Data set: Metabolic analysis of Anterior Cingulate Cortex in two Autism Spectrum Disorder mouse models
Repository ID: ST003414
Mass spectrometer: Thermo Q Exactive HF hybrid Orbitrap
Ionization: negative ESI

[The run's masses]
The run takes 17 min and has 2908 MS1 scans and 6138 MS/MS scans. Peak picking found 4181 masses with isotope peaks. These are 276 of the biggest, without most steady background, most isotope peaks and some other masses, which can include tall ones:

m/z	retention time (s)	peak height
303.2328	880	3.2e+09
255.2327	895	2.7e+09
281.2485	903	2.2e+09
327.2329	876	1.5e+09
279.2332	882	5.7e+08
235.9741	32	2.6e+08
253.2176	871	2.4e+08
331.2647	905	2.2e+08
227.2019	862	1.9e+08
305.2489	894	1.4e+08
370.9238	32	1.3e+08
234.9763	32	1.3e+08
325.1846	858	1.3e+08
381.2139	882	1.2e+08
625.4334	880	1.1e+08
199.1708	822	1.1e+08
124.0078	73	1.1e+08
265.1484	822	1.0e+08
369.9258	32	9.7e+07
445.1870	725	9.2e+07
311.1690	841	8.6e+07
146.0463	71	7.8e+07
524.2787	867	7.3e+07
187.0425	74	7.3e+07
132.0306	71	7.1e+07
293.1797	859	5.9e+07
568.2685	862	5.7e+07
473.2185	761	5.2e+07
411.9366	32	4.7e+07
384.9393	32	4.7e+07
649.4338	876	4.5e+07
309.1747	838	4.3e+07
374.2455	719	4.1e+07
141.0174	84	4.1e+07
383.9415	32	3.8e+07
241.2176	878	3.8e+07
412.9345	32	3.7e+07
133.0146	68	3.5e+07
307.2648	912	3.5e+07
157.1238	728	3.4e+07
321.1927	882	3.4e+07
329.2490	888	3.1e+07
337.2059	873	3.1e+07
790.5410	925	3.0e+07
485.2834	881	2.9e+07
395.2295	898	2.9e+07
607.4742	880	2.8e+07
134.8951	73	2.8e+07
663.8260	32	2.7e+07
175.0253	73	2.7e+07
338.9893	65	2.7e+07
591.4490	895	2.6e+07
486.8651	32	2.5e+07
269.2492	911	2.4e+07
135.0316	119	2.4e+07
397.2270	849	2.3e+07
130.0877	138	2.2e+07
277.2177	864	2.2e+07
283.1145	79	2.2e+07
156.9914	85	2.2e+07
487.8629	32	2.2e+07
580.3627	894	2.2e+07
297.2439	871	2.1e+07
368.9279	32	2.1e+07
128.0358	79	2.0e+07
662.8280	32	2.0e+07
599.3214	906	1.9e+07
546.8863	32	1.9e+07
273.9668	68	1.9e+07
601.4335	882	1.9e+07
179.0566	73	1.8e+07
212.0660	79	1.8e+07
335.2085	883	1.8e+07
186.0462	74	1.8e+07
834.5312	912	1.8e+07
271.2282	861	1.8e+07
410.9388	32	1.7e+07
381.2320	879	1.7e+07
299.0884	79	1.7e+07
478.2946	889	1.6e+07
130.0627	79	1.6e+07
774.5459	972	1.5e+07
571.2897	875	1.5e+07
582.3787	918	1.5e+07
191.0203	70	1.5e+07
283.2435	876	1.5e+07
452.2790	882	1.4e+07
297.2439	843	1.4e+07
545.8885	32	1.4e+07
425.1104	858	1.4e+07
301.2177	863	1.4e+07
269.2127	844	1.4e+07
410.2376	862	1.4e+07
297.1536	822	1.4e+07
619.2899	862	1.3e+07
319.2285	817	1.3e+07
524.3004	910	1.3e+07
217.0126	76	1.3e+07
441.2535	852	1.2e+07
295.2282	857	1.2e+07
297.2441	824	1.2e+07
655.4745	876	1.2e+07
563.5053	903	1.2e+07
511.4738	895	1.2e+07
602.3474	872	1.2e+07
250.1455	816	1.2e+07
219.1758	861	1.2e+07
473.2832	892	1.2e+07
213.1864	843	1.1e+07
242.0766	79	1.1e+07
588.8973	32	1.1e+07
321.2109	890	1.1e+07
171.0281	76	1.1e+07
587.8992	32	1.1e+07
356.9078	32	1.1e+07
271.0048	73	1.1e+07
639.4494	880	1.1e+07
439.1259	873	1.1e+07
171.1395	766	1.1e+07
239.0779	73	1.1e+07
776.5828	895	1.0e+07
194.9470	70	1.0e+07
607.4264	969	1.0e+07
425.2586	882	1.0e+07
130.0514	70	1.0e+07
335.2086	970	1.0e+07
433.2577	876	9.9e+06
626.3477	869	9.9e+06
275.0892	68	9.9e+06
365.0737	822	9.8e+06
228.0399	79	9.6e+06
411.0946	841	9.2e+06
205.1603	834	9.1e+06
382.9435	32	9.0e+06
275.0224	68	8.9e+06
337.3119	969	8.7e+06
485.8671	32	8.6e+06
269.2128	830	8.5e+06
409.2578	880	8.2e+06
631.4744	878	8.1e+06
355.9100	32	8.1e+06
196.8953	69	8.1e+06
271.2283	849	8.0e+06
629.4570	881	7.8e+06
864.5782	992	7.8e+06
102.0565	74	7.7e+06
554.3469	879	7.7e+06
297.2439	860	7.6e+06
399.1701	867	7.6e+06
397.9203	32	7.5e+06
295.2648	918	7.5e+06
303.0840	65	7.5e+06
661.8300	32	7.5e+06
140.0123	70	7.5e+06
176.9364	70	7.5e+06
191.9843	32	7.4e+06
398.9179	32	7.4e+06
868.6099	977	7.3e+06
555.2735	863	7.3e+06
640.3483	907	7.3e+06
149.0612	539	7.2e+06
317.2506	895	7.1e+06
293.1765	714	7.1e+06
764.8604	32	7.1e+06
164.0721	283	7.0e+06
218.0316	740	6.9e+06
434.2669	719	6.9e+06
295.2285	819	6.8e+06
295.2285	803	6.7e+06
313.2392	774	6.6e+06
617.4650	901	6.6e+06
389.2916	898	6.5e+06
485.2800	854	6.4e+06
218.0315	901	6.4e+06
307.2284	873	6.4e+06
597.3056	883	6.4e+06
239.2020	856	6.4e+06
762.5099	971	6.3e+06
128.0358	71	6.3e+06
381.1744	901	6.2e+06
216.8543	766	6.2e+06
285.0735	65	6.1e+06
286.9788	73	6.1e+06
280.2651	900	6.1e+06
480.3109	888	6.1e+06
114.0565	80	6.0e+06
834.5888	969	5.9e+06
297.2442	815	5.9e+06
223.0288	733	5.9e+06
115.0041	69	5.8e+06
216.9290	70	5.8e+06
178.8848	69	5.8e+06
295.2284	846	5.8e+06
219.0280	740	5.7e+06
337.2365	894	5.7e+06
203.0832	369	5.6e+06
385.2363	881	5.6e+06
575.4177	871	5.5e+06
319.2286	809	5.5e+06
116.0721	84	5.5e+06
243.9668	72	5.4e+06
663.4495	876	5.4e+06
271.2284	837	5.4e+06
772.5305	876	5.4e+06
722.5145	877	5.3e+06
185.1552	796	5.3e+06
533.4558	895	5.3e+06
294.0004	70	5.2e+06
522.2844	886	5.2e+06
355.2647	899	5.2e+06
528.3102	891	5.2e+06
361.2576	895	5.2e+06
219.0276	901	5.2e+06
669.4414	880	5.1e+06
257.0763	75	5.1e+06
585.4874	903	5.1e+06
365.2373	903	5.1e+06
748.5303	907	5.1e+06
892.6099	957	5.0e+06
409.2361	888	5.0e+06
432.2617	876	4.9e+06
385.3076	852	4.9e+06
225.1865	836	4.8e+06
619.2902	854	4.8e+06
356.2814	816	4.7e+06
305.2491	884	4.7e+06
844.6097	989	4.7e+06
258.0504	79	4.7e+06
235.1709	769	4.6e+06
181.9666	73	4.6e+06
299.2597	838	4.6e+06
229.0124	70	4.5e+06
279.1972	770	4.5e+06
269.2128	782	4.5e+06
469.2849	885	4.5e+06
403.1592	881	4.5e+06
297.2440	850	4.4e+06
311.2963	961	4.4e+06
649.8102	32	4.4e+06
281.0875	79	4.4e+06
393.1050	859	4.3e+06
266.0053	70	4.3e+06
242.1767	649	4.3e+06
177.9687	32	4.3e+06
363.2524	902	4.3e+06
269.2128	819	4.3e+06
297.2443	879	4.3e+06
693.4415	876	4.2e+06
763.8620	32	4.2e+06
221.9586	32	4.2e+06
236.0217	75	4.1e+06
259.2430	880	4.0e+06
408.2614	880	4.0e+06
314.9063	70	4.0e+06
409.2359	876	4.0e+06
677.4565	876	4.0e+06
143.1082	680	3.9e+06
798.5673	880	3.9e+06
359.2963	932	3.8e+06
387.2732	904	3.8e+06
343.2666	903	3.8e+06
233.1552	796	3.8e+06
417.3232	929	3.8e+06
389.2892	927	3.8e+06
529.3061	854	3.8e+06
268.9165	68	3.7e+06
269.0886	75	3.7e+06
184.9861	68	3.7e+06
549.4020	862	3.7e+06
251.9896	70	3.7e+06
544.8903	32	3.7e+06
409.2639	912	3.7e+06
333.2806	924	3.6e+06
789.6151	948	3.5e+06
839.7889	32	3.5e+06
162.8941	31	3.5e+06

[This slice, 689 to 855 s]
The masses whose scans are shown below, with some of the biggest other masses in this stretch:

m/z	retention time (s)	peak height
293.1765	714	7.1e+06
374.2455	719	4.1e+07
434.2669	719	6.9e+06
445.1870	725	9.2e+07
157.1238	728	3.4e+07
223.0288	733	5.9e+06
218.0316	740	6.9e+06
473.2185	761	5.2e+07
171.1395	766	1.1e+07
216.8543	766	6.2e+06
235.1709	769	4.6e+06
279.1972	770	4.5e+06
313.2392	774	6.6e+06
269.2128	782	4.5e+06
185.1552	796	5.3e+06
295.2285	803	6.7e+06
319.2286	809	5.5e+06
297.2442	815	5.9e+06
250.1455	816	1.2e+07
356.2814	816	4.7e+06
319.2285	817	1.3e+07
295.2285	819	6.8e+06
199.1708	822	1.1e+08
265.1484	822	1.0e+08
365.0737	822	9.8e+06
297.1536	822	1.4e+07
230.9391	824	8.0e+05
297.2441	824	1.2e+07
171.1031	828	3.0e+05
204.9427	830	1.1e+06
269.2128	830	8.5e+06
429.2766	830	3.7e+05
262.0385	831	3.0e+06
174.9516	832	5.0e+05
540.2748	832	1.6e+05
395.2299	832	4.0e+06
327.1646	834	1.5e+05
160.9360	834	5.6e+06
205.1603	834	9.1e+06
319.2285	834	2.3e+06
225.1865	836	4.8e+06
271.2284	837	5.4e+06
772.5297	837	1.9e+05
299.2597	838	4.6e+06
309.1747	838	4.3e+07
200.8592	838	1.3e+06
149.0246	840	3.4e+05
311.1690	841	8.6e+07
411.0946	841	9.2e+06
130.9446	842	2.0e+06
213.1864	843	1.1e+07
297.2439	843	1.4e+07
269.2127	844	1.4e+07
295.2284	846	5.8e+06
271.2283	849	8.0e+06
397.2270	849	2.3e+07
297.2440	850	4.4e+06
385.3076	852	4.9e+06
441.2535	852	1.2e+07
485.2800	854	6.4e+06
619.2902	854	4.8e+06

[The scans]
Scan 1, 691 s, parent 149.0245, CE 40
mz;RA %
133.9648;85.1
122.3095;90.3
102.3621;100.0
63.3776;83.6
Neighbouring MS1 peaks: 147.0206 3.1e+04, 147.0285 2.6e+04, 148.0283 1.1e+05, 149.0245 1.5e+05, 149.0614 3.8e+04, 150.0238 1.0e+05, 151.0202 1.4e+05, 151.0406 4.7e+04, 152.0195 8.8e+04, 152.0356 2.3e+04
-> Ion formula probably C8H5O3-. A better scan would help confirm this. Much of the strong signal is not assigned to this ion.

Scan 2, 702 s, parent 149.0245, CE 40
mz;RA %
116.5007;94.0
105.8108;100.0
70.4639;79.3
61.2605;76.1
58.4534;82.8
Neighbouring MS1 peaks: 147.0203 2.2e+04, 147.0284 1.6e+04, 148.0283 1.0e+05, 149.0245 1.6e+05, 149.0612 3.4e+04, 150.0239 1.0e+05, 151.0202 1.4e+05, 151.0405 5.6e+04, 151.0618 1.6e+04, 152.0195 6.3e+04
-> Ion formula probably C8H5O3-. A better scan would help confirm this. Much of the strong signal is not assigned to this ion.

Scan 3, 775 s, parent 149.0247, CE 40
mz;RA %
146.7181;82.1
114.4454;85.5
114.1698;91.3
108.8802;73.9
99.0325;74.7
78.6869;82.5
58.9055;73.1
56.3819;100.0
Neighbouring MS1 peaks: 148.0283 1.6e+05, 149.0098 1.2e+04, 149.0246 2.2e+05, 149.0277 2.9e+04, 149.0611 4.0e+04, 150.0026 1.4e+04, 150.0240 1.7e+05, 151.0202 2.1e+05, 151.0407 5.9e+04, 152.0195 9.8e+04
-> Ion formula C8H5O3-; adduct and structure open. Much of the strong signal is not assigned to this ion.

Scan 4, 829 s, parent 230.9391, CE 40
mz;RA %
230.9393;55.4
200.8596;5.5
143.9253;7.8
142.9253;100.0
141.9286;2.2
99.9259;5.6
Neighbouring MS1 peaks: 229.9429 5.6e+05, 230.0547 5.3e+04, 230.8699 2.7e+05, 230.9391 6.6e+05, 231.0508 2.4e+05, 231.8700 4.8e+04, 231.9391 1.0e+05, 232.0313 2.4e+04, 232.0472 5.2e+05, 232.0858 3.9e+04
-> Reads as inorganic or metal-containing ion. Estimated probability 0.80.

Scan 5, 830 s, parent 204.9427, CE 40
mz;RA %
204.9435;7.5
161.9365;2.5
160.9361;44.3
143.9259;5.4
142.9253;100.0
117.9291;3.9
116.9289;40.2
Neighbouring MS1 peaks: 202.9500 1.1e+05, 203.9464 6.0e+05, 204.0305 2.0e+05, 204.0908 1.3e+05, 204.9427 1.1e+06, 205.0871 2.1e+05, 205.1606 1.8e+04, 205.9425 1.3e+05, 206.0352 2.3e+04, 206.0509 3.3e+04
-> Reads as inorganic or metal-containing ion. Estimated probability 0.80.

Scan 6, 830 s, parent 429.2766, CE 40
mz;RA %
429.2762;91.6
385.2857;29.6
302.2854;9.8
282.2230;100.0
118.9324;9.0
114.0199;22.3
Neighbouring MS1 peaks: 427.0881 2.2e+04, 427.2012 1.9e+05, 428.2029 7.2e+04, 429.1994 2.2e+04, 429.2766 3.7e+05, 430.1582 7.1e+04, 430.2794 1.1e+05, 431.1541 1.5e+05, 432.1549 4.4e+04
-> Ion formula probably C25H37N2O4-. Estimated probability 0.63.
Peak assignments: 114.0199 C4H4NO3-; 282.2230 C20H28N-; 429.2762 C25H37N2O4- precursor
Ranked candidates for C25H38N2O4 [M-H]-: 15% CC(NC(=O)CON=C1C=C2CCC3C(CCC4(C)C(C)CCC34)C2(C)CC1)C(=O)O (in silico); 85% not listed

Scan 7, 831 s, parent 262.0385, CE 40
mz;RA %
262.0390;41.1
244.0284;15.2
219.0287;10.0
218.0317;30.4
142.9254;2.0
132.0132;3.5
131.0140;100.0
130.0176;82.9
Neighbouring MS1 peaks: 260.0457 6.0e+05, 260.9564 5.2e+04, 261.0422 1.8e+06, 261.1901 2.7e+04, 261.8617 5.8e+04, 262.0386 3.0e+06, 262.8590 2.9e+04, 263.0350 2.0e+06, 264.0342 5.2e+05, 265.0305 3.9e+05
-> Reads as metal adduct ion. Estimated probability 0.60.

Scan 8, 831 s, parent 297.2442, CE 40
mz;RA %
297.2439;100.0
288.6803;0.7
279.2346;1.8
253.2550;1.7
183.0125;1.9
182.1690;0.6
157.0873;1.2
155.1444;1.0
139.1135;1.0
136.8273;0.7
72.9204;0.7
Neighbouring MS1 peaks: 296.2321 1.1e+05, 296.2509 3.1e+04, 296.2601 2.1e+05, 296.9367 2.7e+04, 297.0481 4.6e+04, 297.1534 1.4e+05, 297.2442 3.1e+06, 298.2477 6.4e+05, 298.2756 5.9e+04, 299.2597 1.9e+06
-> Ion formula C18H33O3-; adduct and structure open. Estimated probability 1.00. Class: Fatty Acyls.
Peak assignments: 139.1135 C9H15O-; 155.1444 C10H19O-; 157.0873 C8H13O3-; 253.2550 C17H33O-; 279.2346 C18H31O2-; 297.2439 C18H33O3- precursor

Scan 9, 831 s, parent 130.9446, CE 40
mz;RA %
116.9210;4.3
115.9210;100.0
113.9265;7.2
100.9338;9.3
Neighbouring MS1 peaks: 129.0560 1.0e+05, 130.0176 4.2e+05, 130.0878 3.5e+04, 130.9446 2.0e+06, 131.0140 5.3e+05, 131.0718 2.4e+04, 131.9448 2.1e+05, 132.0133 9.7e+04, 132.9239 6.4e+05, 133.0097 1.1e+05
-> Reads as inorganic or metal-containing ion. Estimated probability 0.80.

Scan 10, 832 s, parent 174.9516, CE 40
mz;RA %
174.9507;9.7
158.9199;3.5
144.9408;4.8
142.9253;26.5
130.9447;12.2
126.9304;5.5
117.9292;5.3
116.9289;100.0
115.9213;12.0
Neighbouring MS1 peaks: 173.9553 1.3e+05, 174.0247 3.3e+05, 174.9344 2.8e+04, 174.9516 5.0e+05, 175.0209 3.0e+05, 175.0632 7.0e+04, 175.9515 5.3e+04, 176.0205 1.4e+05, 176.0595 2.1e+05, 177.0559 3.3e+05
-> Reads as inorganic or metal-containing ion. Estimated probability 0.80.

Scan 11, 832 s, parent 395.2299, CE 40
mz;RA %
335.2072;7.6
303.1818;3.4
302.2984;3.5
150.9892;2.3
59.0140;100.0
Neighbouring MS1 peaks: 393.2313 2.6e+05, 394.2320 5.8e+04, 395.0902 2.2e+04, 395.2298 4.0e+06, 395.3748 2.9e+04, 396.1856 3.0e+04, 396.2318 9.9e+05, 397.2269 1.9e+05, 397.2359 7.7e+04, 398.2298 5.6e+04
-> Candidate ion formulas, none certain: C18H35O9-, score 0.86.

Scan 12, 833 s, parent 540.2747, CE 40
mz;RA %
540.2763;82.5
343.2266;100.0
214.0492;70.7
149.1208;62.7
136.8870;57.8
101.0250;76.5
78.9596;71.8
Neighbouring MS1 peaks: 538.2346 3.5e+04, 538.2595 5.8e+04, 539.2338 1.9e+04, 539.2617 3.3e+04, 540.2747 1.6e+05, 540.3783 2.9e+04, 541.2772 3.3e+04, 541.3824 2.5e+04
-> A weak lead: LPE 22:6;O, C27H44NO8P, [M-H]-. Estimated probability 0.61.
Peak assignments: 78.9596 O3P-; 101.0250 C4H5O3-; 149.1208 C10H15N-•; 214.0492 C5H13NO6P-; 343.2266 C15H36O6P-; 540.2763 C27H43NO8P- precursor

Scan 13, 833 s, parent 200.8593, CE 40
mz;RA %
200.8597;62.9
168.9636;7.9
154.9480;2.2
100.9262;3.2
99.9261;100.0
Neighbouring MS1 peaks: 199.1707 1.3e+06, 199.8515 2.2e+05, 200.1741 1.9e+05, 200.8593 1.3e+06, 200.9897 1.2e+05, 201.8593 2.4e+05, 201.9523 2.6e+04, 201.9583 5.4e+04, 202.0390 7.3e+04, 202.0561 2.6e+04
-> Reads as inorganic or metal-containing ion. Estimated probability 0.80.

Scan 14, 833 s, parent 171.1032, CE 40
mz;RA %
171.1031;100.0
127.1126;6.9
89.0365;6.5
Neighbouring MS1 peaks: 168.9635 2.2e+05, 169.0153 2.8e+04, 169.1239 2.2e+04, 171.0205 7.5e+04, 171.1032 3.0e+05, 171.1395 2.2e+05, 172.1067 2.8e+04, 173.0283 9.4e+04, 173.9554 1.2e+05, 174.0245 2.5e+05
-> Ion formula C9H15O3-; adduct and structure open. A better scan would help confirm this. Estimated probability 0.94.
Peak assignments: 127.1126 C8H15O-; 171.1031 C9H15O3- precursor

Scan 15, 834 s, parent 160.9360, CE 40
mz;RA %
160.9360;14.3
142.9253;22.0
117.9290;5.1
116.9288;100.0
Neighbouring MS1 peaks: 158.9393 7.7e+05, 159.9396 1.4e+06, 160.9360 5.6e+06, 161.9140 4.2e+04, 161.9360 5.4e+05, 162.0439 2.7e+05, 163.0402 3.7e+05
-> Reads as inorganic or metal-containing ion. Estimated probability 0.80.

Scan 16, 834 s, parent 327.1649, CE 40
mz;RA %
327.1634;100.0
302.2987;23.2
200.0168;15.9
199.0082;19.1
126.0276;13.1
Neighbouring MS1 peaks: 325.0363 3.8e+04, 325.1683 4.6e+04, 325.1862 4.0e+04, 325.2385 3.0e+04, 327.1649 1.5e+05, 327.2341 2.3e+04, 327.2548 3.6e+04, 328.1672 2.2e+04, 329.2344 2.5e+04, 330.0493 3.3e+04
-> Ion formula C17H27O4S-; adduct and structure open. A better scan would help confirm this.

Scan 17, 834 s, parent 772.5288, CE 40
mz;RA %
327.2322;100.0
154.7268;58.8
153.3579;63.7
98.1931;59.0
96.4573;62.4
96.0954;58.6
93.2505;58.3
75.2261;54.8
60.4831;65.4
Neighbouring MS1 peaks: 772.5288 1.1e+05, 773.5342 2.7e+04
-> Ion formula probably C45H75NO7P-. A better scan would help confirm this. Much of the strong signal is not assigned to this ion.

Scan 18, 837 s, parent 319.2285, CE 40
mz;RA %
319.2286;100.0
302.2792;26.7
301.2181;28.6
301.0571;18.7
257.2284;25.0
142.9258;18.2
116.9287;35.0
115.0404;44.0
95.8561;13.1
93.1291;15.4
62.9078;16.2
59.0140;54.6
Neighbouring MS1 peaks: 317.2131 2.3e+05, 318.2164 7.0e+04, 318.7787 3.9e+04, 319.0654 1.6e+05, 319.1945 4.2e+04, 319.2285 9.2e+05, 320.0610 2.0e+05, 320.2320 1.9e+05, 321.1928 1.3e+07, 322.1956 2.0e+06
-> Likely the lipid FA 20:4;O (C20H32O3, [M-H]-). Estimated probability 0.76.
Peak assignments: 59.0140 C2H3O2-; 115.0404 C5H7O3-; 257.2284 C19H29-; 301.2181 C20H29O2-; 319.2286 C20H31O3- precursor

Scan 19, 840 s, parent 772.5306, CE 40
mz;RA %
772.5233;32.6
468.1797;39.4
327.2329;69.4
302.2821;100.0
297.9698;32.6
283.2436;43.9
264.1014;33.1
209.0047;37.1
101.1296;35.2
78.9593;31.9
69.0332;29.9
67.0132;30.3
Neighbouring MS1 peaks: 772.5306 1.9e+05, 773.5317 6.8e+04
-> Ion formula probably C45H75NO7P-.

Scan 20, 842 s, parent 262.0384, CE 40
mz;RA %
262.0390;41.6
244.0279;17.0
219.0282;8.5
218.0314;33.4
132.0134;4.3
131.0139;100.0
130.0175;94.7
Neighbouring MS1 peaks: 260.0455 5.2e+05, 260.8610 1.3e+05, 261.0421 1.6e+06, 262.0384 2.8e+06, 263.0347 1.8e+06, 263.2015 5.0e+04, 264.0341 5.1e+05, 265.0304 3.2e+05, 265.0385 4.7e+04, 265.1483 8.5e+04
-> Reads as metal adduct ion. Estimated probability 0.60.

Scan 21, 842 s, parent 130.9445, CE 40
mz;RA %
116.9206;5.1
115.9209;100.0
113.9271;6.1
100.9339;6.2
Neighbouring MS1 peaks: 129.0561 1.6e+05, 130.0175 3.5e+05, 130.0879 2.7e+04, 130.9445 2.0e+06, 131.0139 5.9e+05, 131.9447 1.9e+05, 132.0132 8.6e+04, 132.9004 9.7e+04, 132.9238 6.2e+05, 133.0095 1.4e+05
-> Reads as inorganic or metal-containing ion. Estimated probability 0.80.

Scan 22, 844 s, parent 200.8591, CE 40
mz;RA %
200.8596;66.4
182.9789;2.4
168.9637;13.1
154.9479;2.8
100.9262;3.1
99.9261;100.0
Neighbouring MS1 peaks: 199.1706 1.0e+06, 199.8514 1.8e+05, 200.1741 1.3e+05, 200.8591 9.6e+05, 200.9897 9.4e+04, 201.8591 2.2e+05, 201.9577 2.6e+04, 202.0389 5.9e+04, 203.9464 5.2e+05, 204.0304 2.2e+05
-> Reads as inorganic or metal-containing ion. Estimated probability 0.80.

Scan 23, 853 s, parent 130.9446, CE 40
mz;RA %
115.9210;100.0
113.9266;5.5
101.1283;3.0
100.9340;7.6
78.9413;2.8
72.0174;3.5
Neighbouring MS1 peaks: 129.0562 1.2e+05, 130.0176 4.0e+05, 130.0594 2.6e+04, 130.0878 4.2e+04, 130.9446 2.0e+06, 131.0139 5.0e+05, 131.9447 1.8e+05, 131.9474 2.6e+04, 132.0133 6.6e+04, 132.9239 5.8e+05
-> Reads as inorganic or metal-containing ion. Estimated probability 0.80.

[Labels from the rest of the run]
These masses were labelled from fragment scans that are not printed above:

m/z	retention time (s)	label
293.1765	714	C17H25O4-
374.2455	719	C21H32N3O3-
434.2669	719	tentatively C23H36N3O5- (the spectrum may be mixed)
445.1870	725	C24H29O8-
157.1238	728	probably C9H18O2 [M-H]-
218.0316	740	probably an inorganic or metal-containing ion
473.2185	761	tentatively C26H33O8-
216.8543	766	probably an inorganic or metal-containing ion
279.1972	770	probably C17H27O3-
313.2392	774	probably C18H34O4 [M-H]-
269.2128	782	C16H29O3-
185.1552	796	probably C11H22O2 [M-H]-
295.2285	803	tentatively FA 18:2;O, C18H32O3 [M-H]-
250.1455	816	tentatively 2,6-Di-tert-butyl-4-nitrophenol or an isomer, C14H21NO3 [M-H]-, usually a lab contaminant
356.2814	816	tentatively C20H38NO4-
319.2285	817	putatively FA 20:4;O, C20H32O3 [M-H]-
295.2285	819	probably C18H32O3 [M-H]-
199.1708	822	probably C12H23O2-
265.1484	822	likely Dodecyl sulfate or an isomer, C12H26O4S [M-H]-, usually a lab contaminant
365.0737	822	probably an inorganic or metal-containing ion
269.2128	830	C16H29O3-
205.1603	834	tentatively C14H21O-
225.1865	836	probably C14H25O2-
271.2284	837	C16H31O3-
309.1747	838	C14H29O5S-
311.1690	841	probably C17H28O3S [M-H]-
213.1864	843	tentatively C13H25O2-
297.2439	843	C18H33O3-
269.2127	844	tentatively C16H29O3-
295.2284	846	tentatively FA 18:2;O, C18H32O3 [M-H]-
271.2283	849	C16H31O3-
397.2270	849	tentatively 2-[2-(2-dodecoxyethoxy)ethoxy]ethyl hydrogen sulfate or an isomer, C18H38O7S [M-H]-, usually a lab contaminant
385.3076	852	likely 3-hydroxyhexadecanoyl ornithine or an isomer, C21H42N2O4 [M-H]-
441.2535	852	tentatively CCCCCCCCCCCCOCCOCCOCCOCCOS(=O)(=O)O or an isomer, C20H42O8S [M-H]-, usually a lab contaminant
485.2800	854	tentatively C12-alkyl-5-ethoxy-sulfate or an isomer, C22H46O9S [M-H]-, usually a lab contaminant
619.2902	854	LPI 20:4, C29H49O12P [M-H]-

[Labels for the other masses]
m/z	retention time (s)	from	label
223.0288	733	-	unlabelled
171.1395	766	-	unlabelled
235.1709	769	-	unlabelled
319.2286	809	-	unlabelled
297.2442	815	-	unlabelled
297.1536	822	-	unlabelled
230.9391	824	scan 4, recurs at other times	probably an inorganic or metal-containing ion (perhaps background, or a peak's tail)
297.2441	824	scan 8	C18H33O3-
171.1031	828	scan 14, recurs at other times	probably C9H15O3- (perhaps background, or a peak's tail)
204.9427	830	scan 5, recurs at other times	probably an inorganic or metal-containing ion (perhaps background, or a peak's tail)
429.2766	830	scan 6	tentatively C25H37N2O4-
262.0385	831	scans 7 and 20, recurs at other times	probably a metal adduct ion (perhaps background, or a peak's tail)
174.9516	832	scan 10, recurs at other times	probably an inorganic or metal-containing ion (perhaps background, or a peak's tail)
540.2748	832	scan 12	tentatively LPE 22:6;O, C27H44NO8P [M-H]-
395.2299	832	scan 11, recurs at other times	unlabelled (perhaps background, or a peak's tail)
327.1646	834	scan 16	probably C17H27O4S-
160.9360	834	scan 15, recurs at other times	probably an inorganic or metal-containing ion (perhaps background, or a peak's tail)
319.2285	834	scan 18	likely FA 20:4;O, C20H32O3 [M-H]-
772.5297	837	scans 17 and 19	tentatively C45H75NO7P- (the spectrum may be mixed)
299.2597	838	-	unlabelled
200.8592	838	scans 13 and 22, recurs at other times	probably an inorganic or metal-containing ion (perhaps background, or a peak's tail)
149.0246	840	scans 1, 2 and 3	tentatively C8H5O3- (the spectrum may be mixed)
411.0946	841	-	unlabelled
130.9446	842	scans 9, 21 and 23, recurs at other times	probably an inorganic or metal-containing ion (perhaps background, or a peak's tail)
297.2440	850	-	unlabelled